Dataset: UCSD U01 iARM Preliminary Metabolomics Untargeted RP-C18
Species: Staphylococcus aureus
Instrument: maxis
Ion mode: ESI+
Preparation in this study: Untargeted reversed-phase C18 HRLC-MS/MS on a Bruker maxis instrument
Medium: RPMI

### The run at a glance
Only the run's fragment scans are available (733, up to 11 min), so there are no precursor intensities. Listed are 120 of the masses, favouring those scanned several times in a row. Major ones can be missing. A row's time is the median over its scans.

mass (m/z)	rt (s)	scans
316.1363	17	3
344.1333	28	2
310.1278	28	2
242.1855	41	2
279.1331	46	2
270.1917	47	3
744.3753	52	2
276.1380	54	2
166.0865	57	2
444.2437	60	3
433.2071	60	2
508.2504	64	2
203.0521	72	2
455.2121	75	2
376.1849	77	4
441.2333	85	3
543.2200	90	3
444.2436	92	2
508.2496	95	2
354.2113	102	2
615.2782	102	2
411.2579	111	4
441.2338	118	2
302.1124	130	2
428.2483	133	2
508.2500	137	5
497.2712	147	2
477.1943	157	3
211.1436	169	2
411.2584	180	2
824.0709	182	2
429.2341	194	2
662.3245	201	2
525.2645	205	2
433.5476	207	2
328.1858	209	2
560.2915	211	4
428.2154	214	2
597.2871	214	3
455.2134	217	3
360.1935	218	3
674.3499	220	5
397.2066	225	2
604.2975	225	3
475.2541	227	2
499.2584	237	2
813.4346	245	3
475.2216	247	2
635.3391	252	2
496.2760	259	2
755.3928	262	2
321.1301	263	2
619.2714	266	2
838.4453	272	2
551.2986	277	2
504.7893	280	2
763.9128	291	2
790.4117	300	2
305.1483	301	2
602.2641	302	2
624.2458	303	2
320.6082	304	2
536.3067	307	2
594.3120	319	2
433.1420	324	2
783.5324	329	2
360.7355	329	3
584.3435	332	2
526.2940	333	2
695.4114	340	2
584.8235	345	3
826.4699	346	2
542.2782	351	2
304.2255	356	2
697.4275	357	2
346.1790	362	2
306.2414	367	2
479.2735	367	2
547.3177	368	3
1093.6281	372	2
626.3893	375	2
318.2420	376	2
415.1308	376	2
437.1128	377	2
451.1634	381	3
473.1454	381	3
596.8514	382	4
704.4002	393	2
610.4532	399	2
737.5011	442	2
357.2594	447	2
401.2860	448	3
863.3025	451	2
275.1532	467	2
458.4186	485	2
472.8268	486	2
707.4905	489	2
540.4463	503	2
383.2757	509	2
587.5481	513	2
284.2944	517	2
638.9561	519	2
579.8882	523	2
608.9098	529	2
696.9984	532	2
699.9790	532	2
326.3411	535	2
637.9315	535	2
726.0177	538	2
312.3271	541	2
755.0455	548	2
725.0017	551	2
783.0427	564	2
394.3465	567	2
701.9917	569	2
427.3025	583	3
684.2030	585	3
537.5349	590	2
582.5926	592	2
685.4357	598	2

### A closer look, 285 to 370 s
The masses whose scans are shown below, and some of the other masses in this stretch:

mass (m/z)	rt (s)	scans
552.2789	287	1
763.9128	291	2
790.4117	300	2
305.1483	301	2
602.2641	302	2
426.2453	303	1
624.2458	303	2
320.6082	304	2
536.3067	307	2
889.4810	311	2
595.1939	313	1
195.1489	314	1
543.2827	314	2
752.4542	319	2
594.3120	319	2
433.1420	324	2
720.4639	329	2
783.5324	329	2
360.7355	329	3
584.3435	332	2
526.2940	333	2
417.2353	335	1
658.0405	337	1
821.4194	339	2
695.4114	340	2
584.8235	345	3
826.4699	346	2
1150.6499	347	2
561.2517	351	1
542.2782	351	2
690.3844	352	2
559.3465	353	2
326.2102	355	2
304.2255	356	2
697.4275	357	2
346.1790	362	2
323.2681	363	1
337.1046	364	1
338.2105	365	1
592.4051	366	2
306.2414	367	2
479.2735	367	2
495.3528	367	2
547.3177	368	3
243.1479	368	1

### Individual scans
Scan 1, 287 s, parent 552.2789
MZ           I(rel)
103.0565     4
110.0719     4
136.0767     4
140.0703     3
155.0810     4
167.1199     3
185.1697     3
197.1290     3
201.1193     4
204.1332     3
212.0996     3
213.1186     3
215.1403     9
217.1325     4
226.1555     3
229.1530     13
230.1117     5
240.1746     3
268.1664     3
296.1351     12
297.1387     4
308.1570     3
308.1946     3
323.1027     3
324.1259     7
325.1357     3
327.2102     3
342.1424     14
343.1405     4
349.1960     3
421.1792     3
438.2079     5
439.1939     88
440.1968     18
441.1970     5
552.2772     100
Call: C27H39N5NaO6+; most likely C27H39N5O6 as [M+Na]+. No structure assigned. A better scan would help confirm this. Confidence 0.93.
Peak formulas, by exact mass:
110.0719 C5H8N3+
136.0767 C8H10NO+
439.1939 C21H28N4NaO5+ loss of C6H11NO
552.2772 precursor
Chance of each structure for C27H39N5O6 [M+Na]+:
CCC(C)C(NC(=O)C1CCCN1C(=O)C(Cc1ccccc1)NC(=O)C1CCCN1C(=O)CN)C(=O)O (0.43)
CC(C)CC(NC(=O)C1CCCN1C(=O)C(Cc1ccccc1)NC(=O)C1CCCN1C(=O)CN)C(=O)O (0.10)
not listed (0.47)

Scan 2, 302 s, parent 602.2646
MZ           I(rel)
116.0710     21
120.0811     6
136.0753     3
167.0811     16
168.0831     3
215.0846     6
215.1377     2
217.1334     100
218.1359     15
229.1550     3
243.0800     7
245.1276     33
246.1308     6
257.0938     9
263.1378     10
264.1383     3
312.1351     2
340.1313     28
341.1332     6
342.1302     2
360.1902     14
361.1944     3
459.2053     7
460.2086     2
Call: C29H40N5O7S+; most likely C29H39N5O7S as [M+H]+. No structure assigned. Confidence 0.98.
Peak formulas, by exact mass:
116.0710 C5H10NO2+
120.0811 C8H10N+
167.0811 C8H11N2O2+
217.1334 C13H17N2O+
Chance of each structure for C29H39N5O7S [M+H]+:
CSCCC(NC(=O)C1CCC(=O)N1)C(=O)N1CCCC1C(=O)NC(Cc1ccccc1)C(=O)N1CCCC1C(=O)O (in silico) (0.22)
not listed (0.78)

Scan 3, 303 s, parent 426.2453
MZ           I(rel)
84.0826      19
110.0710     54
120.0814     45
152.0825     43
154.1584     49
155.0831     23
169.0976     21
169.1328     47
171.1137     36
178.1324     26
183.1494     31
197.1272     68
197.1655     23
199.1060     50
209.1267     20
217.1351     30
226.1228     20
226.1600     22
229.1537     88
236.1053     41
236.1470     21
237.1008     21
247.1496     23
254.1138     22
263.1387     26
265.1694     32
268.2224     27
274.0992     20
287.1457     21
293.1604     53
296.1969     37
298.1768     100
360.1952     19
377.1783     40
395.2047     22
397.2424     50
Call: Mass differences fit CH5N to 395.2047. Small ions: 154.1584 C10H20N+, 84.0826 C5H10N+.

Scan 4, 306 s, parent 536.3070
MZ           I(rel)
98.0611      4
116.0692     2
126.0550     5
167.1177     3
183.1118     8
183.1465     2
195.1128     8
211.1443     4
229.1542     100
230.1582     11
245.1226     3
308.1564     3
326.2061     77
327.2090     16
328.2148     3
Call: C26H42N5O7+; most likely C26H41N5O7 as [M+H]+. No structure assigned. Confidence 0.98.
Peak formulas, by exact mass:
126.0550 C6H8NO2+
195.1128 C10H15N2O2+
229.1542 C11H21N2O3+
Chance of each structure for C26H41N5O7 [M+H]+:
CCC(C)C(NC(=O)C1CCCN1C(=O)C1CCCN1C(=O)C(NC(=O)C1CCC(=O)N1)C(C)C)C(=O)O (in silico) (0.10)
CC(C)CC(NC(=O)C1CCCN1C(=O)C1CCCN1C(=O)C(NC(=O)C1CCC(=O)N1)C(C)C)C(=O)O (in silico) (0.06)
not listed (0.84)

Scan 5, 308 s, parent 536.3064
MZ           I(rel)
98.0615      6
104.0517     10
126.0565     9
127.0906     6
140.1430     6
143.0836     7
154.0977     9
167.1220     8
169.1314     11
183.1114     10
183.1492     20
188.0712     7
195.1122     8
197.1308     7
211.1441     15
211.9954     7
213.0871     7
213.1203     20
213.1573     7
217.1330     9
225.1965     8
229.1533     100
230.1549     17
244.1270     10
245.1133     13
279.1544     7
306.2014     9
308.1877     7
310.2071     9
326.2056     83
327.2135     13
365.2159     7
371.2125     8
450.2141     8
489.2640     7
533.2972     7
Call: C26H42N5O7+; most likely C26H41N5O7 as [M+H]+. No structure assigned. Confidence 0.92. Likely class: Polypeptides. A better scan would help confirm this.
Peak formulas, by exact mass:
98.0615 C5H8NO+
126.0565 C6H8NO2+
140.1430 C9H18N+
143.0836 C6H11N2O2+
154.0977 C7H12N3O+
183.1492 C10H19N2O+
188.0712 C11H10NO2+
197.1308 C10H17N2O2+
211.1441 C11H19N2O2+
213.0871 C9H13N2O4+
213.1203 C5H17N4O5+
225.1965 C13H25N2O+
229.1533 C11H21N2O3+
244.1270 C5H18N5O6+
245.1133 C10H17N2O5+
279.1544 C11H23N2O6+
306.2014 C13H28N3O5+
308.1877 C17H26NO4+
Chance of each structure for C26H41N5O7 [M+H]+:
CCC(C)C(NC(=O)C1CCCN1C(=O)C1CCCN1C(=O)C(NC(=O)C1CCC(=O)N1)C(C)C)C(=O)O (in silico) (0.09)
CC(C)CC(NC(=O)C1CCCN1C(=O)C1CCCN1C(=O)C(NC(=O)C1CCC(=O)N1)C(C)C)C(=O)O (in silico) (0.06)
not listed (0.85)

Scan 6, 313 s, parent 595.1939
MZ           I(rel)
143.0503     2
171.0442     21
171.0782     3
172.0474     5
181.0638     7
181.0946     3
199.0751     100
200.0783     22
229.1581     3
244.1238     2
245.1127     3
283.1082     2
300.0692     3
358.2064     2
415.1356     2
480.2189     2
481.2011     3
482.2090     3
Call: Ranked ion formulas (unconfirmed): C21H36N2NaO16+ 0.15.

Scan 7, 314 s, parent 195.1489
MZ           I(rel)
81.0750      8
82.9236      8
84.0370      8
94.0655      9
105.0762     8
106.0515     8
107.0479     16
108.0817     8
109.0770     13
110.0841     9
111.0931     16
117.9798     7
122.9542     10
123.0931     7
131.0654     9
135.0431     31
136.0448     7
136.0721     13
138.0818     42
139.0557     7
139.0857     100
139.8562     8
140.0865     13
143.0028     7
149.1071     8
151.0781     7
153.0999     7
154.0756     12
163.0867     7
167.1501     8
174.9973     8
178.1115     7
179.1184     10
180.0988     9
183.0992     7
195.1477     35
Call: Tentative composition C11H19N2O+. This spectrum alone may not be enough to confirm it. Confidence 0.53.
Peak formulas, by exact mass:
94.0655 C6H8N+ loss of C5H11NO
107.0479 C7H7O+ loss of C4H12N2
108.0817 C7H10N+ loss of C4H9NO
109.0770 C6H9N2+ loss of C5H10O
111.0931 C6H11N2+ loss of C5H8O
123.0931 C7H11N2+ loss of C4H8O
139.0857 C7H11N2O+ loss of C4H8
149.1071 C9H13N2+ loss of C2H6O
179.1184 C10H15N2O+ loss of CH4
195.1477 precursor

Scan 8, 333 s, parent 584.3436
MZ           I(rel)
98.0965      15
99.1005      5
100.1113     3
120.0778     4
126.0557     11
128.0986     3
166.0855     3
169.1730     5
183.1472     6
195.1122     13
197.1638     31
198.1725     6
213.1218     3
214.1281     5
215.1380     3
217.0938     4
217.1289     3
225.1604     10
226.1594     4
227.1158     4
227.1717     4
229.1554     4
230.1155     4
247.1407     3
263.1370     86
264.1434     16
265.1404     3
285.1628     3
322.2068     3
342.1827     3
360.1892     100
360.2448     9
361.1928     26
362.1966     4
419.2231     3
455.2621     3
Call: C31H46N5O6+; most likely C31H45N5O6 as [M+H]+. No structure assigned. Confidence 0.93. Likely class: Polypeptides.
Peak formulas, by exact mass:
98.0965 C6H12N+
126.0557 C6H8NO2+
198.1725 C9H20N5+
214.1281 C8H16N5O2+
225.1604 C12H21N2O2+
227.1158 C9H15N4O3+

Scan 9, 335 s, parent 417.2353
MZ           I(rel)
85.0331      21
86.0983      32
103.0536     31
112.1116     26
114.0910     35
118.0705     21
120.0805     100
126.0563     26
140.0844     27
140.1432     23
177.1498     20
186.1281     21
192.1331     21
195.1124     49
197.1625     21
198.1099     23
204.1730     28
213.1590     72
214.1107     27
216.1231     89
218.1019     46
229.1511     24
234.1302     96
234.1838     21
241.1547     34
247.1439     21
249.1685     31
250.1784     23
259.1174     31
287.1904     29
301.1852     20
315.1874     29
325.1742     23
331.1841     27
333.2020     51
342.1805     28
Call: Small ions: 140.1432 C9H18N+, 112.1116 C7H14N+, 86.0983 C5H12N+.

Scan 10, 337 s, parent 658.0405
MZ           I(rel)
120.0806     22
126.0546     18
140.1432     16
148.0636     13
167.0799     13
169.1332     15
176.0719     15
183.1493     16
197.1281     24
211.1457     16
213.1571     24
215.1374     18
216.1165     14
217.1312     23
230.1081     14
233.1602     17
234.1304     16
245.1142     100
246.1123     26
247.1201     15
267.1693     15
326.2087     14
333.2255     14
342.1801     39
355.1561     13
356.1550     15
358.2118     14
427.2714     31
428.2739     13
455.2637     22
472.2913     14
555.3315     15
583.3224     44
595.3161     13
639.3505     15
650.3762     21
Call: Small ions: 140.1432 C9H18N+.

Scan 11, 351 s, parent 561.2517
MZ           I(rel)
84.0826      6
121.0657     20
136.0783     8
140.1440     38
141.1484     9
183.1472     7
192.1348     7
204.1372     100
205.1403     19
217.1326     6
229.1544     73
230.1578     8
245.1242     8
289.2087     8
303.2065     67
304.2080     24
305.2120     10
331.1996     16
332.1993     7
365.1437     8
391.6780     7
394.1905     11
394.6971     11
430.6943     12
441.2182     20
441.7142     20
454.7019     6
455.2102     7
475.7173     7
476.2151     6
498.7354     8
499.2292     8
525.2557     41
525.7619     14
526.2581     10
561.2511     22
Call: Small ions: 140.1440 C9H18N+, 84.0826 C5H10N+.

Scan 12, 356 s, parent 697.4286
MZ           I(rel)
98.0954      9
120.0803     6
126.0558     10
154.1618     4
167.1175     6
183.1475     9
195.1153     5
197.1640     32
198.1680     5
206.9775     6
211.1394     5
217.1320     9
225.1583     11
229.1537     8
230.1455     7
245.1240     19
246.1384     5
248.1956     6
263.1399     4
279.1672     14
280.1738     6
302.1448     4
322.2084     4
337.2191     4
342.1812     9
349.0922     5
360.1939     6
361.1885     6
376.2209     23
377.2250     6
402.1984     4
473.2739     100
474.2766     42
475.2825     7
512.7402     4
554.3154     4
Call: C37H57N6O7+; most likely C37H56N6O7 as [M+H]+. No structure assigned. Confidence 0.92. Likely class: Polypeptides.
Peak formulas, by exact mass:
98.0954 C6H12N+
120.0803 C8H10N+
126.0558 C6H8NO2+
167.1175 C9H15N2O+
211.1394 C6H19N4O4+
229.1537 C11H21N2O3+
246.1384 C12H16N5O+
248.1956 C11H26N3O3+
263.1399 C14H19N2O3+
279.1672 C10H23N4O5+
302.1448 C11H20N5O5+
322.2084 C12H28N5O5+
402.1984 C16H28N5O7+
554.3154 C32H44NO7+ loss of C5H13N5

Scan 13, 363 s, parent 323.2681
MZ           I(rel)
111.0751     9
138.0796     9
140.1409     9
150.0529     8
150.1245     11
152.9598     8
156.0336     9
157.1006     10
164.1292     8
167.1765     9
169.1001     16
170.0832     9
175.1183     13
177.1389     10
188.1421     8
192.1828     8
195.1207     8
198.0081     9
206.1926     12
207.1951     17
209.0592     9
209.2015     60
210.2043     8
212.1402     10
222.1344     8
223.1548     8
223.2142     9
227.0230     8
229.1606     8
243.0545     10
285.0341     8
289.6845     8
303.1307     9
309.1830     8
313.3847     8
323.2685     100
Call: Ranked ion formulas (unconfirmed): C19H35N2O2+ 0.15.

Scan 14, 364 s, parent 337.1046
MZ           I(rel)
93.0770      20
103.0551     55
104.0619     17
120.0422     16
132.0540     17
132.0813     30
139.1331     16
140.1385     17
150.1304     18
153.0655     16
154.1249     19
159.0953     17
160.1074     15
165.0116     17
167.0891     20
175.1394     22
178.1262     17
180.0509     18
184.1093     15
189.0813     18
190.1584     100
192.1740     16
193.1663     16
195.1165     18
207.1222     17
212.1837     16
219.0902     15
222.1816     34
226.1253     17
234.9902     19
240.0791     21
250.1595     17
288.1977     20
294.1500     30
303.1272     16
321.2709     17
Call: Small ions: 154.1249 C9H16NO+, 103.0551 C8H7+.

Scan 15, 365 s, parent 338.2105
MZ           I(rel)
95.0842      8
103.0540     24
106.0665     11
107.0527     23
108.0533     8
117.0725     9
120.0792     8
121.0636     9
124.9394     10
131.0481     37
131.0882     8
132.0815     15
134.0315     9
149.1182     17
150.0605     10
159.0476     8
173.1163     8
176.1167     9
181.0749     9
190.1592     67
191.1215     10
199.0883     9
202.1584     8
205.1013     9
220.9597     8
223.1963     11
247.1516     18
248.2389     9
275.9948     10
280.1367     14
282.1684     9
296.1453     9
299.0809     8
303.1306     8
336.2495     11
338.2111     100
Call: Tentative composition C22H28NO2+.

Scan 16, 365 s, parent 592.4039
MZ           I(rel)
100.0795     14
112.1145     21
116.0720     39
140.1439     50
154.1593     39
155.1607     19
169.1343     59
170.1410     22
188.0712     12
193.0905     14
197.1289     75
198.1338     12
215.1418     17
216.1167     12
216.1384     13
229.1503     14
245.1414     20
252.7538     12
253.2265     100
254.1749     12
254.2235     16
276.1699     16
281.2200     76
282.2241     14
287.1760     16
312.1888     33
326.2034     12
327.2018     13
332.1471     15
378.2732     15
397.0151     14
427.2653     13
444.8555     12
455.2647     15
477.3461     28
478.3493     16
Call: Small ions: 154.1593 C10H20N+, 140.1439 C9H18N+, 116.0720 C5H10NO2+.

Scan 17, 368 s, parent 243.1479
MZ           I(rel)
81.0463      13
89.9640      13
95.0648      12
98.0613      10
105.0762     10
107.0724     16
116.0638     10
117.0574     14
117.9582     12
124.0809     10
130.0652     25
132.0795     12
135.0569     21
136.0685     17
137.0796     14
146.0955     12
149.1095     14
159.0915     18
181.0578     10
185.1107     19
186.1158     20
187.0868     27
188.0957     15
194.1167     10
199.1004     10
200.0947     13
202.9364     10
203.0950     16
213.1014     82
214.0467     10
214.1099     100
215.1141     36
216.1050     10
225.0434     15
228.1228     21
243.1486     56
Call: Mass differences fit C4H8 to 187.0868. Small ions: 81.0463 C4H5N2+.

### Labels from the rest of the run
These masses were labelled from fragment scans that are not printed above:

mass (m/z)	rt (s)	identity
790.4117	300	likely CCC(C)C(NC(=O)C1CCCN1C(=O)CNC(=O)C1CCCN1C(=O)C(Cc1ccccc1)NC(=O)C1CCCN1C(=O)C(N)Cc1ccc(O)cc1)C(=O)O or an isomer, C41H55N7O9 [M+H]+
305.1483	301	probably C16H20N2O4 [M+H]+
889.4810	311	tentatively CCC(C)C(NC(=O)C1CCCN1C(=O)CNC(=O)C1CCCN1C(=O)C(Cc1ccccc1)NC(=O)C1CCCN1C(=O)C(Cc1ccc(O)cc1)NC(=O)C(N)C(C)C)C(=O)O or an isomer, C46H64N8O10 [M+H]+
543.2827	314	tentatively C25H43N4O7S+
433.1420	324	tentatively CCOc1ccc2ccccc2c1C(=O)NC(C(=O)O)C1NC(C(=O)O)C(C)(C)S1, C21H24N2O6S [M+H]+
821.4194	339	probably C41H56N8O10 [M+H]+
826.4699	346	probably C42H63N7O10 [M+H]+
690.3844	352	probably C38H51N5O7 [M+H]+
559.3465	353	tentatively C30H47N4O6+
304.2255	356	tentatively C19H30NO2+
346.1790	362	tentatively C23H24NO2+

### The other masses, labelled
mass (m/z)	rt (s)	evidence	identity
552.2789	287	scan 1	probably C27H39N5O6 [M+Na]+
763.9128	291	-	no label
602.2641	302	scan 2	probably C29H39N5O7S [M+H]+
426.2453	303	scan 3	no label
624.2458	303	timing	probably [M+Na]+ of the molecule that gives 602.2641 (C29H39N5O7S)
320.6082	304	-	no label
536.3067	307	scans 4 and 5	probably C26H41N5O7 [M+H]+
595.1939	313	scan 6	no label
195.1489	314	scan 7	tentatively C11H19N2O+
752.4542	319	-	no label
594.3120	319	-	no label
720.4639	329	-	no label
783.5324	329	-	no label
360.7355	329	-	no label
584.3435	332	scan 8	probably C31H45N5O6 [M+H]+
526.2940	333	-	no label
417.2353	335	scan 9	no label
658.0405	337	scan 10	no label
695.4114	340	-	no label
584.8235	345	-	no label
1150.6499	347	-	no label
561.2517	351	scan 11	no label
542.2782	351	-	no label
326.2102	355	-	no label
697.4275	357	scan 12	probably C37H56N6O7 [M+H]+
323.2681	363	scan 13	no label
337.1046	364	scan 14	no label
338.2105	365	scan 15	tentatively C22H28NO2+
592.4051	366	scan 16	no label
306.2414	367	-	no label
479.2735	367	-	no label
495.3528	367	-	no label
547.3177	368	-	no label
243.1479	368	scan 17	no label

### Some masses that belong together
- At 302 s, 2 masses probably come from one molecule, C29H39N5O7S: 602.2641 [M+H]+ and 624.2458 [M+Na]+.